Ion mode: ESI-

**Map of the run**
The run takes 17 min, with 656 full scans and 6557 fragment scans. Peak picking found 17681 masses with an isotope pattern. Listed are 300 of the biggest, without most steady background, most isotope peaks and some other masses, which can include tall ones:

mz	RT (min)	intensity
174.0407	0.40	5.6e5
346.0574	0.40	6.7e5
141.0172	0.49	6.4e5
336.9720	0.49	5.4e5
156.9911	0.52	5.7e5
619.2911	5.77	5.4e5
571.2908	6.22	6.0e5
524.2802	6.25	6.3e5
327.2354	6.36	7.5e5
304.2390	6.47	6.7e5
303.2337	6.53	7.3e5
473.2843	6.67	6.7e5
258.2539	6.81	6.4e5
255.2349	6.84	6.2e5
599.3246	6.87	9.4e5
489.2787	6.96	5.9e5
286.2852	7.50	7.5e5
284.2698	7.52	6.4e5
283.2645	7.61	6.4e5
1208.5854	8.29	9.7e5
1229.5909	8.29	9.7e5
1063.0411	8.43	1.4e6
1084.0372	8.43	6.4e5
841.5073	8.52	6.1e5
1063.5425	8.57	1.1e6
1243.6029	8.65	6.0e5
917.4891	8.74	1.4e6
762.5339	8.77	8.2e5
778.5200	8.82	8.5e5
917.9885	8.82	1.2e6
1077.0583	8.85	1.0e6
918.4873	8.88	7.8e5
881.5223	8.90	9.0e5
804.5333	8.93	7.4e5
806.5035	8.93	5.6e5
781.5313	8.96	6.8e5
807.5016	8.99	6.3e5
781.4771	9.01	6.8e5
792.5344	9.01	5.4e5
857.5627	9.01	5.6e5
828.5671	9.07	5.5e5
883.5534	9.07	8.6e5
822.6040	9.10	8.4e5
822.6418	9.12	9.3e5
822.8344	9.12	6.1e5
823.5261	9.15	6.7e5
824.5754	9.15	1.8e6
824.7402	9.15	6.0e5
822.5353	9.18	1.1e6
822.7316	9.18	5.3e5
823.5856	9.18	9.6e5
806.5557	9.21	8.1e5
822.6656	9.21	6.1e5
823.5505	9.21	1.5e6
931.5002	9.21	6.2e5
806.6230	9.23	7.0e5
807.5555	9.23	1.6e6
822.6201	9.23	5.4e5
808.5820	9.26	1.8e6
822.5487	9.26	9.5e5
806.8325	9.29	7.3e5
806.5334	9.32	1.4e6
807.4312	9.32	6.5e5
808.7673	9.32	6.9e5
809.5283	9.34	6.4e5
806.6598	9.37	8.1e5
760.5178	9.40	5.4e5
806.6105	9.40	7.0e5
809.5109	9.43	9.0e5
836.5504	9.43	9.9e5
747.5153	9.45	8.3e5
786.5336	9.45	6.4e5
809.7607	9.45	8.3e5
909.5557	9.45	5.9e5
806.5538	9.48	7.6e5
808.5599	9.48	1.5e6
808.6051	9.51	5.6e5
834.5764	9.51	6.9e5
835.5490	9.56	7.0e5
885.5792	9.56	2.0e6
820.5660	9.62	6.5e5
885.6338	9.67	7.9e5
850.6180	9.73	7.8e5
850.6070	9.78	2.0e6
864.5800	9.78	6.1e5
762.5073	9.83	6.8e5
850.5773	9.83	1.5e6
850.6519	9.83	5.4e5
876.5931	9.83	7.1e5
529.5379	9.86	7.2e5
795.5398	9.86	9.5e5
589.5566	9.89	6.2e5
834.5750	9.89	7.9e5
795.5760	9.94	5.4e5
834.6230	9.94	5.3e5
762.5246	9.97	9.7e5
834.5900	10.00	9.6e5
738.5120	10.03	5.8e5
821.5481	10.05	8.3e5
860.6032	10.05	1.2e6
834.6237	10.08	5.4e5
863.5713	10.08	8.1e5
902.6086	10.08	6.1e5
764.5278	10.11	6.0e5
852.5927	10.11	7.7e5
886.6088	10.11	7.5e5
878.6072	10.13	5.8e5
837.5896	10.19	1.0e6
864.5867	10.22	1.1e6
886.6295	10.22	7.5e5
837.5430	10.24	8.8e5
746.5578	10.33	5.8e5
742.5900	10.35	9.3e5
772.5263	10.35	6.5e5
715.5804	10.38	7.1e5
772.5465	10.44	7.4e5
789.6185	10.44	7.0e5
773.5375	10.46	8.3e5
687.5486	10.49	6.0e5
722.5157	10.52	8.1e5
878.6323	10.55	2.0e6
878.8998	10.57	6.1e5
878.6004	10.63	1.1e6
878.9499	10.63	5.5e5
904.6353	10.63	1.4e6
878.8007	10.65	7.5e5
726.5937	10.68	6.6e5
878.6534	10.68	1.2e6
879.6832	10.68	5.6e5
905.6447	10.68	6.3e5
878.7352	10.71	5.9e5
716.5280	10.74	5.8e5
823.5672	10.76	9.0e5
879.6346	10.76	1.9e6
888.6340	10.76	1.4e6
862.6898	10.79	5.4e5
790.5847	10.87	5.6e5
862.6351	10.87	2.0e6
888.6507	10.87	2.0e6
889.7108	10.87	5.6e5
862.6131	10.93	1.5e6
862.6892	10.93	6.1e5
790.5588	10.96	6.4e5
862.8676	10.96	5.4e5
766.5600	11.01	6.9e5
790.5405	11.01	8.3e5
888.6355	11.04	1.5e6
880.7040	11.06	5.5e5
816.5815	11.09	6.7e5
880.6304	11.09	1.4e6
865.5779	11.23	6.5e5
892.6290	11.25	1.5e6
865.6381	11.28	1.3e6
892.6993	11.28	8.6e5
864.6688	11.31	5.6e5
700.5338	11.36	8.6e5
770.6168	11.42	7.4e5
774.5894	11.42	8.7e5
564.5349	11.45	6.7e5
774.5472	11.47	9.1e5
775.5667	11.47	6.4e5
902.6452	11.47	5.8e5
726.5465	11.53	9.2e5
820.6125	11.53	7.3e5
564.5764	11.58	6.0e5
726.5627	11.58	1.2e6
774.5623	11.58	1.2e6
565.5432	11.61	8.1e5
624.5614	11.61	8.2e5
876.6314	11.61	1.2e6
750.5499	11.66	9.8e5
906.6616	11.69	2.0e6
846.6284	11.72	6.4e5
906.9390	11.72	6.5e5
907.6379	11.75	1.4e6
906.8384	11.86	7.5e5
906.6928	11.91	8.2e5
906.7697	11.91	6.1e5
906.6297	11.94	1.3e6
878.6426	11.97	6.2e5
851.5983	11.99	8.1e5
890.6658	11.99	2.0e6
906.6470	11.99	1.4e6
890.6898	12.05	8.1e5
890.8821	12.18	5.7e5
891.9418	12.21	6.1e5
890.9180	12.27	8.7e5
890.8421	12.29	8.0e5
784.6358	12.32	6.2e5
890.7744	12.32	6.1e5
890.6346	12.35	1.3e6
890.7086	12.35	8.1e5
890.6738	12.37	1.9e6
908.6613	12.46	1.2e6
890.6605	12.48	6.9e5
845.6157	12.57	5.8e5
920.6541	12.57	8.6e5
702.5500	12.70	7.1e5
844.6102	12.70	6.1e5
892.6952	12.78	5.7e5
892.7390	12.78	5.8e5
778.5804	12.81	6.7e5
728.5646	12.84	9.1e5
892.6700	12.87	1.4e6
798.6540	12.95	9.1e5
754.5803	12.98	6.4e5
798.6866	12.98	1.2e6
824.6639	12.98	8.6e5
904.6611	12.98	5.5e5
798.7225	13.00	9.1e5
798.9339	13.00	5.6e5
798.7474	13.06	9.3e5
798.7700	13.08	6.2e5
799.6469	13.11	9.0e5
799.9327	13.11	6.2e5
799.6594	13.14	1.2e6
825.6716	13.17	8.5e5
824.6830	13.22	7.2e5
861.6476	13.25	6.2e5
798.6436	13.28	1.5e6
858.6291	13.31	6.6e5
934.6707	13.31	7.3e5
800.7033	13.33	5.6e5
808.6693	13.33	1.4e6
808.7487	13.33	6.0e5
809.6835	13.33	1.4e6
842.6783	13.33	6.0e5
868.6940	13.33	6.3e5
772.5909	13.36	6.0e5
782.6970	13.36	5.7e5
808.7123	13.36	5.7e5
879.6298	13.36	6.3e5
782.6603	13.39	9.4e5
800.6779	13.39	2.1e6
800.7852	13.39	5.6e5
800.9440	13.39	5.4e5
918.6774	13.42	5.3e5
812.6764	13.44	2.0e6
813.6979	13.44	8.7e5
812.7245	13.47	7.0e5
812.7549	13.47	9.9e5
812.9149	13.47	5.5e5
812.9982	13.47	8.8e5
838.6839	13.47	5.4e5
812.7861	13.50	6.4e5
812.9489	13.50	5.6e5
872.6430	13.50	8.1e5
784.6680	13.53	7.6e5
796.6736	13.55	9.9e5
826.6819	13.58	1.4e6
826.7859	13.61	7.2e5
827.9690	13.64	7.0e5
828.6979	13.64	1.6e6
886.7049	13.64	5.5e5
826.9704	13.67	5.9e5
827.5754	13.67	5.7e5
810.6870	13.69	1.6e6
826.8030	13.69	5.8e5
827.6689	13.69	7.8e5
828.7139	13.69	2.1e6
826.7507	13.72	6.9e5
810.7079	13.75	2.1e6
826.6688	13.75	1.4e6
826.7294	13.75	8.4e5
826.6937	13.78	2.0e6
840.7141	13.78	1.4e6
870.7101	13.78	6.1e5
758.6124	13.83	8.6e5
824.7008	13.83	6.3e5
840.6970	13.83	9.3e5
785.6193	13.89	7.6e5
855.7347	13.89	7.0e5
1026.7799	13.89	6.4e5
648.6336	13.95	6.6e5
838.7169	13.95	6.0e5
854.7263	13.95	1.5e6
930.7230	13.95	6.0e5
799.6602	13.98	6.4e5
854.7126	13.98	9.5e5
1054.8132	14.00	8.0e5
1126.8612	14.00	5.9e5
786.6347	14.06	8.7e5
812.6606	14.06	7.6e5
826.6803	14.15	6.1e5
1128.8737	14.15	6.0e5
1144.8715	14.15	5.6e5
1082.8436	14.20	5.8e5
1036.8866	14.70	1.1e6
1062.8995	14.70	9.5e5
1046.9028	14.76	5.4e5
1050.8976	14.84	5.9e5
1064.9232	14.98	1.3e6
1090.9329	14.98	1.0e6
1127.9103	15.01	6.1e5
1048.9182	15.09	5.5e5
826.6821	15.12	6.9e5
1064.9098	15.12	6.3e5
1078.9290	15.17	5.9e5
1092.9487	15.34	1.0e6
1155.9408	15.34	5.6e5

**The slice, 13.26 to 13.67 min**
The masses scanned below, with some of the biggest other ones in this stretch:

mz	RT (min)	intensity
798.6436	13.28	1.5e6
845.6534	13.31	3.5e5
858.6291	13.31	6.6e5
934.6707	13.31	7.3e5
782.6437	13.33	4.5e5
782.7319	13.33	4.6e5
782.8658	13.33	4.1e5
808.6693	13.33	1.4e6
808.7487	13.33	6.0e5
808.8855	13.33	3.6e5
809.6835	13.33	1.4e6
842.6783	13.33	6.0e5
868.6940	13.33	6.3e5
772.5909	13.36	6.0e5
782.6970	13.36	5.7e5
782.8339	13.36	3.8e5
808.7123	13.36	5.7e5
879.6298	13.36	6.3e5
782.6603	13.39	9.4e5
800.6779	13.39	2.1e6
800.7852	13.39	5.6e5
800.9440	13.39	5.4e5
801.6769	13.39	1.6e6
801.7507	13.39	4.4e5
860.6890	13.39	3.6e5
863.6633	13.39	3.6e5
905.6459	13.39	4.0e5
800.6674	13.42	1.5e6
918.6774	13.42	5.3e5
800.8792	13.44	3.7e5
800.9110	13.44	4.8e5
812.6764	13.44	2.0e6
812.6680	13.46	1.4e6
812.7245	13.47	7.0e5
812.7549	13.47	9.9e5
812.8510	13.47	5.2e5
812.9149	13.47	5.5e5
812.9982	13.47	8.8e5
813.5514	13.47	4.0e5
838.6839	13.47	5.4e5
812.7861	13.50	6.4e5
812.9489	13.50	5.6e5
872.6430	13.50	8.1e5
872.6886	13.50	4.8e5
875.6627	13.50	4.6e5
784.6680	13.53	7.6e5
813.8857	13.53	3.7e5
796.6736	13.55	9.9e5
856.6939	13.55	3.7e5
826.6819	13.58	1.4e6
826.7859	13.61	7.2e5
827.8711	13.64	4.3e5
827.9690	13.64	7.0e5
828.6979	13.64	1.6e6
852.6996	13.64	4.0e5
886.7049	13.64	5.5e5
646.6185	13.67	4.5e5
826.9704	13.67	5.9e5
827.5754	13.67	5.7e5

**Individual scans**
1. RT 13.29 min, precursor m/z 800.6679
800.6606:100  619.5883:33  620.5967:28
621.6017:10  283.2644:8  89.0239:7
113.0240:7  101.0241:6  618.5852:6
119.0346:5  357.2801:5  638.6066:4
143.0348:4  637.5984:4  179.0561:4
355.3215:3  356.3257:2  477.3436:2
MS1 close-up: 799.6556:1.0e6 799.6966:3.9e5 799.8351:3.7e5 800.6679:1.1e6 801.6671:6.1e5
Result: Neutral losses: C6H12O6 to 620.5967. The spectrum may be mixed.

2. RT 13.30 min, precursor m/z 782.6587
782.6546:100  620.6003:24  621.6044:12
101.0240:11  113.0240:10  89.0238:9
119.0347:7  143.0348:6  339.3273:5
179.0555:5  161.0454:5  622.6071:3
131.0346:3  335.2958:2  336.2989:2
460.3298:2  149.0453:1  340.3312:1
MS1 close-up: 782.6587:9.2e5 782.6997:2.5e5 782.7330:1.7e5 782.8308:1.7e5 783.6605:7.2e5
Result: Composition C46H88NO8-; not identified further.
Peaks:
782.6546: precursor
620.6003: C40H78NO3-
460.3298: C24H46NO7-
339.3273: C22H43O2-
335.2958: C22H39O2-
179.0555: C6H11O6-
161.0454: C6H9O5-
149.0453: C5H9O5-
143.0348: C6H7O4-
131.0346: C5H7O4-
119.0347: C4H7O4-
113.0240: C5H5O3-
101.0240: C4H5O3-
89.0238: C3H5O3-

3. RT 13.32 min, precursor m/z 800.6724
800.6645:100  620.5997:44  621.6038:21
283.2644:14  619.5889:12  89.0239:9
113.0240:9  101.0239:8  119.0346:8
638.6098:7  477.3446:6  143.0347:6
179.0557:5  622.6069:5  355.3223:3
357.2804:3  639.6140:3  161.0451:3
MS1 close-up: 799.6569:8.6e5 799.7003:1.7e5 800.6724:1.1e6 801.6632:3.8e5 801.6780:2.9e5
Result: Ion C46H90NO9-, likely [M-H]- of C46H91NO9; structure open. This scan alone may not settle the call.
Peaks:
800.6645: precursor
638.6098: C40H80NO4-
620.5997: C40H78NO3-
477.3446: C25H49O8-
357.2804: C24H37O2-
355.3223: C22H43O3-
283.2644: C18H35O2-
179.0557: C6H11O6-
161.0451: C6H9O5-
143.0347: C6H7O4-
119.0346: C4H7O4-
113.0240: C5H5O3-
101.0239: C4H5O3-
89.0239: C3H5O3-

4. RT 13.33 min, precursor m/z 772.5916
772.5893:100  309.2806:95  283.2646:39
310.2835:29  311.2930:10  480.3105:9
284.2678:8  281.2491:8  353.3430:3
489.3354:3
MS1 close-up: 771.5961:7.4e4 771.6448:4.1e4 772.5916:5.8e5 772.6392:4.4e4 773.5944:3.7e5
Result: phosphatidylethanolamine; PE 18:0_20:1; C43H84NO8P; [M-H]-. Chain lengths come from the fragments; sn-positions and double-bond positions are open.
Peaks:
772.5893: precursor
480.3105: C23H47NO7P-
311.2930: C20H39O2-
309.2806: C20H37O2-
283.2646: C18H35O2-
281.2491: C18H33O2-

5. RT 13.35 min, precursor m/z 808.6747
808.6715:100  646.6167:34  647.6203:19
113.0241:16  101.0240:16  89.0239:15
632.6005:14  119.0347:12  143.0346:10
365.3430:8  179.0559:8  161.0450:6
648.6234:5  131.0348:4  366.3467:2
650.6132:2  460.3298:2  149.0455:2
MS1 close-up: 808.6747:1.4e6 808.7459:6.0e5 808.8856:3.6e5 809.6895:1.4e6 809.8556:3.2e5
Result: Probably HexCer 42:2;O2, C48H91NO8, as [M-H]-. The spectrum may be mixed.
Peaks:
808.6715: precursor
650.6132: C41H80NO4-
646.6167: C42H80NO3-
632.6005: C41H78NO3-
460.3298: C24H46NO7-
365.3430: C24H45O2-
179.0559: C6H11O6-
161.0450: C6H9O5-
149.0455: C5H9O5-
143.0346: C6H7O4-
131.0348: C5H7O4-
119.0347: C4H7O4-
113.0241: C5H5O3-
101.0240: C4H5O3-
89.0239: C3H5O3-

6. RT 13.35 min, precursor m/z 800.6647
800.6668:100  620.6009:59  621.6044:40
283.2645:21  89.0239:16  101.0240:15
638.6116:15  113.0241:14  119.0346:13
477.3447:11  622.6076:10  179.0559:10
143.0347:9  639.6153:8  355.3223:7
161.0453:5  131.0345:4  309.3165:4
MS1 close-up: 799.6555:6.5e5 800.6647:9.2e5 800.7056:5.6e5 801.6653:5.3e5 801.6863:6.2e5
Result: Neutral losses: C6H12O6 to 620.6009. The spectrum may be mixed.

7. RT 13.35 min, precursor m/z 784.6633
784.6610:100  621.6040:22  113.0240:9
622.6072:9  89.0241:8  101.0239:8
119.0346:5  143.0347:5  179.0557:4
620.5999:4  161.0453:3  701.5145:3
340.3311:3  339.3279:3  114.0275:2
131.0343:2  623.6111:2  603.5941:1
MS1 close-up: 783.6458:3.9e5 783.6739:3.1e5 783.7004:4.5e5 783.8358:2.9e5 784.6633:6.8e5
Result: Ion C46H90NO8-, likely [M-H]- of C46H91NO8; structure open. This scan alone may not settle the call. The spectrum may be mixed.
Peaks:
784.6610: precursor
621.6040: C44H77O-
620.5999: C40H78NO3-
339.3279: C22H43O2-
179.0557: C6H11O6-
161.0453: C6H9O5-
143.0347: C6H7O4-
131.0343: C5H7O4-
119.0346: C4H7O4-
113.0240: C5H5O3-
101.0239: C4H5O3-
89.0241: C3H5O3-

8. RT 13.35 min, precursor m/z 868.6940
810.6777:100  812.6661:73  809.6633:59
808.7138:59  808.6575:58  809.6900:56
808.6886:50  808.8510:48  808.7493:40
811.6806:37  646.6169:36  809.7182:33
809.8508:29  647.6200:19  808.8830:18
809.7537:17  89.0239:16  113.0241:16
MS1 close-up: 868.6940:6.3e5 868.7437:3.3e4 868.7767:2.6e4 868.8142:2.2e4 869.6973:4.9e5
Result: Appears at about the same time as scan 5, and together they fit one molecule, C48H91NO8, as [M-H]- there and [M+CH3COO]- here. Probably HexCer 42:2;O2, C48H91NO8, as [M+CH3COO]-. Much of the strong signal is not assigned to this ion.

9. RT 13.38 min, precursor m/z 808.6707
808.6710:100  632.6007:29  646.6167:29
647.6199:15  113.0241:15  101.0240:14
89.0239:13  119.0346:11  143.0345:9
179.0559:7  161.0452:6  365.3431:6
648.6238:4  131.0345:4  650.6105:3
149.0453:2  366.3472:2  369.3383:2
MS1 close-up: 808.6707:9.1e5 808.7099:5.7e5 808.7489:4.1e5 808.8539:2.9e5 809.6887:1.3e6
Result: Probably HexCer 42:2;O2, C48H91NO8, as [M-H]-. The spectrum may be mixed.
Peaks:
808.6710: precursor
650.6105: C41H80NO4-
647.6199: C46H79O-
646.6167: C42H80NO3-
632.6007: C41H78NO3-
369.3383: C23H45O3-
365.3431: C24H45O2-
179.0559: C6H11O6-
161.0452: C6H9O5-
149.0453: C5H9O5-
143.0345: C6H7O4-
131.0345: C5H7O4-
119.0346: C4H7O4-
113.0241: C5H5O3-
101.0240: C4H5O3-
89.0239: C3H5O3-

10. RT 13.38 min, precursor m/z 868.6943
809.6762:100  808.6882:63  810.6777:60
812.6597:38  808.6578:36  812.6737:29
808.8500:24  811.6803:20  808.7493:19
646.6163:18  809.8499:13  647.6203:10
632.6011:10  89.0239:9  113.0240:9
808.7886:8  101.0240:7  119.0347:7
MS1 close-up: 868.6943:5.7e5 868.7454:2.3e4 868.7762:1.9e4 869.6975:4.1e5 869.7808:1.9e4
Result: Appears at about the same time as scan 5, and together they fit one molecule, C48H91NO8, as [M-H]- there and [M+CH3COO]- here. Probably HexCer 42:2;O2, C48H91NO8, as [M+CH3COO]-.
Peaks:
812.6597: C47H90NO9- (loss of C3H4O)
810.6777: C48H92NO8- (loss of C2H2O2)
646.6163: C42H80NO3-
632.6011: C41H78NO3-
119.0347: C4H7O4-
113.0240: C5H5O3-
101.0240: C4H5O3-
89.0239: C3H5O3-

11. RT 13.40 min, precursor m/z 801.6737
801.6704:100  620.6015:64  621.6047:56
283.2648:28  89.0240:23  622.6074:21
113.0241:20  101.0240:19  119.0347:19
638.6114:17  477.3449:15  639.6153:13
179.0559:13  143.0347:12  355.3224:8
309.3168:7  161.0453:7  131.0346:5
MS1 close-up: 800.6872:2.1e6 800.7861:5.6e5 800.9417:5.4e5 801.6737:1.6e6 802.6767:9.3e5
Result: Neutral losses: C6H12O6 to 621.6047. The spectrum may be mixed.

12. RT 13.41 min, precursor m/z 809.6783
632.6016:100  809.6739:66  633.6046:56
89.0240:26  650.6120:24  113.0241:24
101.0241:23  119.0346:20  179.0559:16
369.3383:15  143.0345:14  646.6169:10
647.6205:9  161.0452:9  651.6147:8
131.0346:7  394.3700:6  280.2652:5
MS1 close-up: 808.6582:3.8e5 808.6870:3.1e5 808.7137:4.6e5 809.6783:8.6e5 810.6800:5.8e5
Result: Probably HexCer 42:2;O2, C48H91NO8, as [M-H]-. What was isolated is the M+1 isotope of that ion. The spectrum may be mixed.

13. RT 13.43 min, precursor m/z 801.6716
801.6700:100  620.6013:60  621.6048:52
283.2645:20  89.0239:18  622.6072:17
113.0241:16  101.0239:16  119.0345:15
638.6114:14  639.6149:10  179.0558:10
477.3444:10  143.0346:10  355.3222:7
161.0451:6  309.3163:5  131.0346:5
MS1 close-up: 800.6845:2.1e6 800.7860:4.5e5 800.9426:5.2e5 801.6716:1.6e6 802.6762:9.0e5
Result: Probably HexCer 40:0;O3, C46H91NO9, as [M-H]-. What was isolated is the M+1 isotope of that ion. The spectrum may be mixed.

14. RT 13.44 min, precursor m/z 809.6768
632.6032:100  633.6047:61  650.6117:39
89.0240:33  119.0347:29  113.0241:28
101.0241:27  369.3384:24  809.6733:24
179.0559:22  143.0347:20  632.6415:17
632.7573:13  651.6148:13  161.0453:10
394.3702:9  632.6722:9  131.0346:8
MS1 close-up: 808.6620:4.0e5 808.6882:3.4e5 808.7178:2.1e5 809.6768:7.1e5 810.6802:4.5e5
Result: Probably HexCer 42:1;O3, C48H93NO9, as [M-H-H2O]-. What was isolated is the M+1 isotope of that ion. The spectrum may be mixed.

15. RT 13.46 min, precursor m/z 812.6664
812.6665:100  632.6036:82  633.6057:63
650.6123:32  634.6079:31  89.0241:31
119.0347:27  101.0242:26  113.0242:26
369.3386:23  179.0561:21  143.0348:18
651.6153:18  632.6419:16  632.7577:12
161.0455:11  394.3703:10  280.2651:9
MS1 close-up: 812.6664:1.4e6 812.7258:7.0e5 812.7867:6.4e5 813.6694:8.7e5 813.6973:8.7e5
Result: [M-H]- of HexCer 41:1;O3, C47H91NO9.
Peaks:
812.6665: precursor
650.6123: C41H80NO4-
632.6036: C41H78NO3-
394.3703: C25H48NO2-
369.3386: C23H45O3-
280.2651: C18H34NO-
179.0561: C6H11O6-
161.0455: C6H9O5-
143.0348: C6H7O4-
119.0347: C4H7O4-
113.0242: C5H5O3-
101.0242: C4H5O3-
89.0241: C3H5O3-

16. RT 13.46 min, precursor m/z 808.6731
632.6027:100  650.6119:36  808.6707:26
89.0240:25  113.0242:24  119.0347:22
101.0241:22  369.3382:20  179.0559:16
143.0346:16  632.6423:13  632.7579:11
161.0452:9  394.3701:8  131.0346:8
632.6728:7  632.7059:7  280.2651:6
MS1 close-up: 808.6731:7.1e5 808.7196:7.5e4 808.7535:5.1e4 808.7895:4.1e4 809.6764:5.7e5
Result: Probably HexCer 42:1;O3, C48H93NO9, as [M-H-H2O]-.
Peaks:
808.6707: precursor
650.6119: C41H80NO4-
632.6728: C43H86NO-
632.6027: C41H78NO3-
394.3701: C25H48NO2-
369.3382: C23H45O3-
280.2651: C18H34NO-
179.0559: C6H11O6-
161.0452: C6H9O5-
143.0346: C6H7O4-
131.0346: C5H7O4-
119.0347: C4H7O4-
113.0242: C5H5O3-
101.0241: C4H5O3-
89.0240: C3H5O3-

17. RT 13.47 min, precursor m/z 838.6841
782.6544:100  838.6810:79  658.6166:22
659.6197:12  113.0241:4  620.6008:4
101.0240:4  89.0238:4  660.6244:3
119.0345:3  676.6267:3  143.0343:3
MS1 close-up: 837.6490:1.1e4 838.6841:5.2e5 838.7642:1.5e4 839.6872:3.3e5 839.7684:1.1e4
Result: Ion C49H92NO9-, likely [M-H]- of C49H93NO9; structure open.
Peaks:
838.6810: precursor
782.6544: C46H88NO8- (loss of C3H4O)
658.6166: C43H80NO3-
620.6008: C40H78NO3-
113.0241: C5H5O3-

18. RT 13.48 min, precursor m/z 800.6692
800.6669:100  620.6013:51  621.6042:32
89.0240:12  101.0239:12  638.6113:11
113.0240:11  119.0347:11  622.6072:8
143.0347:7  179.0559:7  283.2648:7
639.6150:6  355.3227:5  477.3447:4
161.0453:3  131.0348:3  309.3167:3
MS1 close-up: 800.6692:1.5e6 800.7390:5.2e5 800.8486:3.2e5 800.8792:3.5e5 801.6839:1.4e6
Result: Ion C46H90NO9-, likely [M-H]- of C46H91NO9; structure open. This scan alone may not settle the call. The spectrum may be mixed.
Peaks:
800.6669: precursor
638.6113: C40H80NO4-
620.6013: C40H78NO3-
477.3447: C25H49O8-
355.3227: C22H43O3-
309.3167: C21H41O-
283.2648: C18H35O2-
179.0559: C6H11O6-
161.0453: C6H9O5-
143.0347: C6H7O4-
131.0348: C5H7O4-
119.0347: C4H7O4-
113.0240: C5H5O3-
101.0239: C4H5O3-
89.0240: C3H5O3-

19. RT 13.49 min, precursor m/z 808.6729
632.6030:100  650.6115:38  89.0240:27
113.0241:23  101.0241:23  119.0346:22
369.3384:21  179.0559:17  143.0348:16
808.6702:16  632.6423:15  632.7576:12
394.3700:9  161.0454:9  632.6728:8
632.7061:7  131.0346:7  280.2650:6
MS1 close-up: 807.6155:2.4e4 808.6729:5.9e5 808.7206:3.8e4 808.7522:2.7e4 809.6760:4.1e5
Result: Probably HexCer 42:1;O3, C48H93NO9, as [M-H-H2O]-.
Peaks:
808.6702: precursor
650.6115: C41H80NO4-
632.6728: C43H86NO-
632.6030: C41H78NO3-
394.3700: C25H48NO2-
369.3384: C23H45O3-
280.2650: C18H34NO-
179.0559: C6H11O6-
161.0454: C6H9O5-
143.0348: C6H7O4-
131.0346: C5H7O4-
119.0346: C4H7O4-
113.0241: C5H5O3-
101.0241: C4H5O3-
89.0240: C3H5O3-

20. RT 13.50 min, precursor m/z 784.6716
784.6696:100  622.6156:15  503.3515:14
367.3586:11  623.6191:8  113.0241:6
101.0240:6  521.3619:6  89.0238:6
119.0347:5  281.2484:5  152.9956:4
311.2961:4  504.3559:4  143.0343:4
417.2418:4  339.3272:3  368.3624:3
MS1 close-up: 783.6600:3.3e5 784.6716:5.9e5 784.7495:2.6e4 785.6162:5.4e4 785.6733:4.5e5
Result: Ion C46H90NO8-, likely [M-H]- of C46H91NO8; structure open. Likely class: Sphingolipids.
Peaks:
784.6696: precursor
623.6191: C44H79O-
622.6156: C40H80NO3-
367.3586: C24H47O2-
339.3272: C22H43O2-
311.2961: C20H39O2-
281.2484: C18H33O2-
143.0343: C6H7O4-
119.0347: C4H7O4-
113.0241: C5H5O3-
101.0240: C4H5O3-
89.0238: C3H5O3-

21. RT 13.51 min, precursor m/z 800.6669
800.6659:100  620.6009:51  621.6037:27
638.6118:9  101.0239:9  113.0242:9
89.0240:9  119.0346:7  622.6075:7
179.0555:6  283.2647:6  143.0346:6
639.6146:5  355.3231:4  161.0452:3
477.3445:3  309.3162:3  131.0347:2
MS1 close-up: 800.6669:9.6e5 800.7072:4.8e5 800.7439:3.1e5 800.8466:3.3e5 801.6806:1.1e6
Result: A weak lead: HexCer 40:0;O3, C46H91NO9, [M-H]-. The spectrum may be mixed.
Peaks:
800.6659: precursor
639.6146: C44H79O2-
638.6118: C40H80NO4-
621.6037: C44H77O-
620.6009: C40H78NO3-
477.3445: C25H49O8-
355.3231: C22H43O3-
309.3162: C21H41O-
283.2647: C18H35O2-
179.0555: C6H11O6-
161.0452: C6H9O5-
143.0346: C6H7O4-
131.0347: C5H7O4-
119.0346: C4H7O4-
113.0242: C5H5O3-
101.0239: C4H5O3-
89.0240: C3H5O3-

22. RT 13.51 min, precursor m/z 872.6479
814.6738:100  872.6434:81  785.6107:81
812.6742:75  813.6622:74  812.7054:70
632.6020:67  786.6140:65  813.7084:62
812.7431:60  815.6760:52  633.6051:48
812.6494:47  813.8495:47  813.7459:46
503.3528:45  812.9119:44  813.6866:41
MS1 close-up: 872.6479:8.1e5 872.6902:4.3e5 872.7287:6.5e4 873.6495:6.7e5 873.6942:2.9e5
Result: phosphatidylserine; PS 42:1; C48H92NO10P; [M-H]-. Only the total of carbons and double bonds is known.
Peaks:
872.6434: precursor
632.6020: C41H78NO3-
503.3528: C27H52O6P-

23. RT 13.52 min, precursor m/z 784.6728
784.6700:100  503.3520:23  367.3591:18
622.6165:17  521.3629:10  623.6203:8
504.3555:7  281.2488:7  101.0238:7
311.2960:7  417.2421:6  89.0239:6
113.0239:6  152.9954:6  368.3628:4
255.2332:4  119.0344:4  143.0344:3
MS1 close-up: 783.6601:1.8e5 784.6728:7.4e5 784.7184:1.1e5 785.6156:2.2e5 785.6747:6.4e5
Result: Tentative composition C46H90NO8-.
Peaks:
784.6700: precursor
622.6165: C40H80NO3-
367.3591: C24H47O2-
311.2960: C20H39O2-
281.2488: C18H33O2-
255.2332: C16H31O2-
143.0344: C6H7O4-
119.0344: C4H7O4-
113.0239: C5H5O3-
101.0238: C4H5O3-
89.0239: C3H5O3-

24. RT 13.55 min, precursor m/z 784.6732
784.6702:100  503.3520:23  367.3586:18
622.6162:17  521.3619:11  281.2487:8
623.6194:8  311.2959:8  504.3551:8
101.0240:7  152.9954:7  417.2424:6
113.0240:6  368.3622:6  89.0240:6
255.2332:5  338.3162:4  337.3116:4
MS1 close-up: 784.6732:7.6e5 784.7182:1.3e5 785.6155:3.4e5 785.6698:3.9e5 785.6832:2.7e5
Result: Tentative composition C46H90NO8-.
Peaks:
784.6702: precursor
623.6194: C44H79O-
622.6162: C40H80NO3-
367.3586: C24H47O2-
337.3116: C22H41O2-
311.2959: C20H39O2-
281.2487: C18H33O2-
255.2332: C16H31O2-
113.0240: C5H5O3-
101.0240: C4H5O3-
89.0240: C3H5O3-

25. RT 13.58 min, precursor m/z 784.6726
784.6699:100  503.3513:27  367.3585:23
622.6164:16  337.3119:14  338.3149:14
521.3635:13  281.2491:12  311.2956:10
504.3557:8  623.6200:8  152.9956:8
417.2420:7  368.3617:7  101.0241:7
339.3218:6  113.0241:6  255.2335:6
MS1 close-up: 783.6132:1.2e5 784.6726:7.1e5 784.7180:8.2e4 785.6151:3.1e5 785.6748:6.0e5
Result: Ion C46H90NO8-, likely [M-H]- of C46H91NO8; structure open. Likely class: Sphingolipids.
Peaks:
784.6699: precursor
622.6164: C40H80NO3-
367.3585: C24H47O2-
337.3119: C22H41O2-
311.2956: C20H39O2-
281.2491: C18H33O2-
255.2335: C16H31O2-
113.0241: C5H5O3-
101.0241: C4H5O3-

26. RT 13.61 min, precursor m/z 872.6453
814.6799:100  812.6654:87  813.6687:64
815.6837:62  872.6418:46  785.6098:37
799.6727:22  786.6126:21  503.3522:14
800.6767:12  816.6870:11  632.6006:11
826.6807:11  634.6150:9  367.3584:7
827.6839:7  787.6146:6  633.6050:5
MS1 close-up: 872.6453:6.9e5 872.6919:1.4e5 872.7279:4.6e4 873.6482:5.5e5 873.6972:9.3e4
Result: Tentative composition C48H91NO10P-.

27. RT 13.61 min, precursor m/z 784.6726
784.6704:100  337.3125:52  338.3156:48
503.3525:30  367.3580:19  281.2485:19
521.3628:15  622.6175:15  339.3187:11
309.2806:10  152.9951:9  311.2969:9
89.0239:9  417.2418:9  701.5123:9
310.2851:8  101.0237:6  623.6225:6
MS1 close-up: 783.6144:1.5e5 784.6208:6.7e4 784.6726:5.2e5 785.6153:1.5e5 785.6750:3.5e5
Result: Ion C46H90NO8-, likely [M-H]- of C46H91NO8; structure open. Likely class: Sphingolipids.
Peaks:
784.6704: precursor
622.6175: C40H80NO3-
367.3580: C24H47O2-
337.3125: C22H41O2-
311.2969: C20H39O2-
309.2806: C20H37O2-
281.2485: C18H33O2-
101.0237: C4H5O3-
89.0239: C3H5O3-

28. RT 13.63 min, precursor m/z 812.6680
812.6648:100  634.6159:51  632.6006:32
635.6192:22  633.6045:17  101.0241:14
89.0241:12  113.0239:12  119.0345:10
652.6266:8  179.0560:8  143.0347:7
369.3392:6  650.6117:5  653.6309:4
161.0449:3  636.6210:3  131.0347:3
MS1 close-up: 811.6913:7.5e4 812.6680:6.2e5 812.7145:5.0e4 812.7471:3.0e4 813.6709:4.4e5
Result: Probably HexCer 41:1;O3, C47H91NO9, as [M-H]-.
Peaks:
812.6648: precursor
652.6266: C41H82NO4-
650.6117: C41H80NO4-
634.6159: C41H80NO3-
632.6006: C41H78NO3-
369.3392: C23H45O3-
179.0560: C6H11O6-
161.0449: C6H9O5-
143.0347: C6H7O4-
131.0347: C5H7O4-
119.0345: C4H7O4-
113.0239: C5H5O3-
101.0241: C4H5O3-
89.0241: C3H5O3-

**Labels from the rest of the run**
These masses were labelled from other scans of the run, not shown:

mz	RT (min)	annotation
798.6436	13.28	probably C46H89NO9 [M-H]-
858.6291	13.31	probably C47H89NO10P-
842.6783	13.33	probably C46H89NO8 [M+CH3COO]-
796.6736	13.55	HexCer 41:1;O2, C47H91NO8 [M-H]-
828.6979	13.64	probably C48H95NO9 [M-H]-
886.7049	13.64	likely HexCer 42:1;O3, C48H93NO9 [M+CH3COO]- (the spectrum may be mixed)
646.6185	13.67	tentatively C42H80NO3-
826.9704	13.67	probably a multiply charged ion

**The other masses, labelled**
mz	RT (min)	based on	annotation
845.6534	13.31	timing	probably [M+NO3]- of the molecule that gives 842.6783 (C46H89NO8)
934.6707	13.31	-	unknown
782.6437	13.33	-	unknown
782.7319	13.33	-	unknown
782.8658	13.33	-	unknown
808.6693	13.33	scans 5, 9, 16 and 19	likely HexCer 42:2;O2, C48H91NO8 [M-H]- (the spectrum may be mixed)
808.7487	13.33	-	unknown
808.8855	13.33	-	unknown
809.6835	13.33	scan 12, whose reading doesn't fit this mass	unknown
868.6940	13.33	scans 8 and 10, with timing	probably [M+CH3COO]- of the molecule that gives 808.6693 (likely HexCer 42:2;O2)
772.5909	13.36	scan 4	PE 18:0_20:1, C43H84NO8P [M-H]-
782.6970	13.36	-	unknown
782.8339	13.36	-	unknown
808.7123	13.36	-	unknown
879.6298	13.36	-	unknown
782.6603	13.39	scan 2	C46H88NO8-
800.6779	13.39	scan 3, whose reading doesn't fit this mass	unknown
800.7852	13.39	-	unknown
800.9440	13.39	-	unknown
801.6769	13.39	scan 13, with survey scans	probably an isotope peak of 800.6779
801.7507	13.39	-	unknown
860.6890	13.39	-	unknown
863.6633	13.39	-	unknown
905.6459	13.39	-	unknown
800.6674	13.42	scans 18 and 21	tentatively HexCer 40:0;O3, C46H91NO9 [M-H]- (the spectrum may be mixed)
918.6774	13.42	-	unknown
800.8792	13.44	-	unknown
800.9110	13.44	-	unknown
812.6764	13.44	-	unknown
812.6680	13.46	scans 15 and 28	HexCer 41:1;O3, C47H91NO9 [M-H]-
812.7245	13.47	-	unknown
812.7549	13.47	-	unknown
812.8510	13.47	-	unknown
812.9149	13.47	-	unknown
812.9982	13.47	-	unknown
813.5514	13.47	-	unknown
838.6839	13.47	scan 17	probably C49H93NO9 [M-H]-
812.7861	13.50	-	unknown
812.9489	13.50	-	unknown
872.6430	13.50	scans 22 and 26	PS 42:1, C48H92NO10P [M-H]-
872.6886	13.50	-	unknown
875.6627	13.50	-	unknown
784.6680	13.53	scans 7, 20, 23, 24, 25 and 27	probably C46H91NO8 [M-H]- (the spectrum may be mixed)
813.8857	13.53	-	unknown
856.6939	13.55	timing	probably [M+CH3COO]- of the molecule that gives 796.6736 (HexCer 41:1;O2)
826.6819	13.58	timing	probably [M-H]- of the molecule that gives 886.7049 (likely HexCer 42:1;O3)
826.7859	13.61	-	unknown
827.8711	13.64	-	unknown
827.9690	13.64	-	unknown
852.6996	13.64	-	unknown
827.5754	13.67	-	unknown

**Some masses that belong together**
- At 13.33 min, 2 masses probably come from one molecule, likely HexCer 42:2;O2 (C48H91NO8): 808.6693 [M-H]- and 868.6940 [M+CH3COO]-.
- At 13.33 min, 2 masses probably come from one molecule, C46H89NO8: 842.6783 [M+CH3COO]- and 845.6534 [M+NO3]-.
- At 13.55 min, 2 masses probably come from one molecule, HexCer 41:1;O2 (C47H91NO8): 796.6736 [M-H]- and 856.6939 [M+CH3COO]-.
- At 13.64 min, 2 masses probably come from one molecule, likely HexCer 42:1;O3 (C48H93NO9): 886.7049 [M+CH3COO]- and 826.6819 [M-H]-.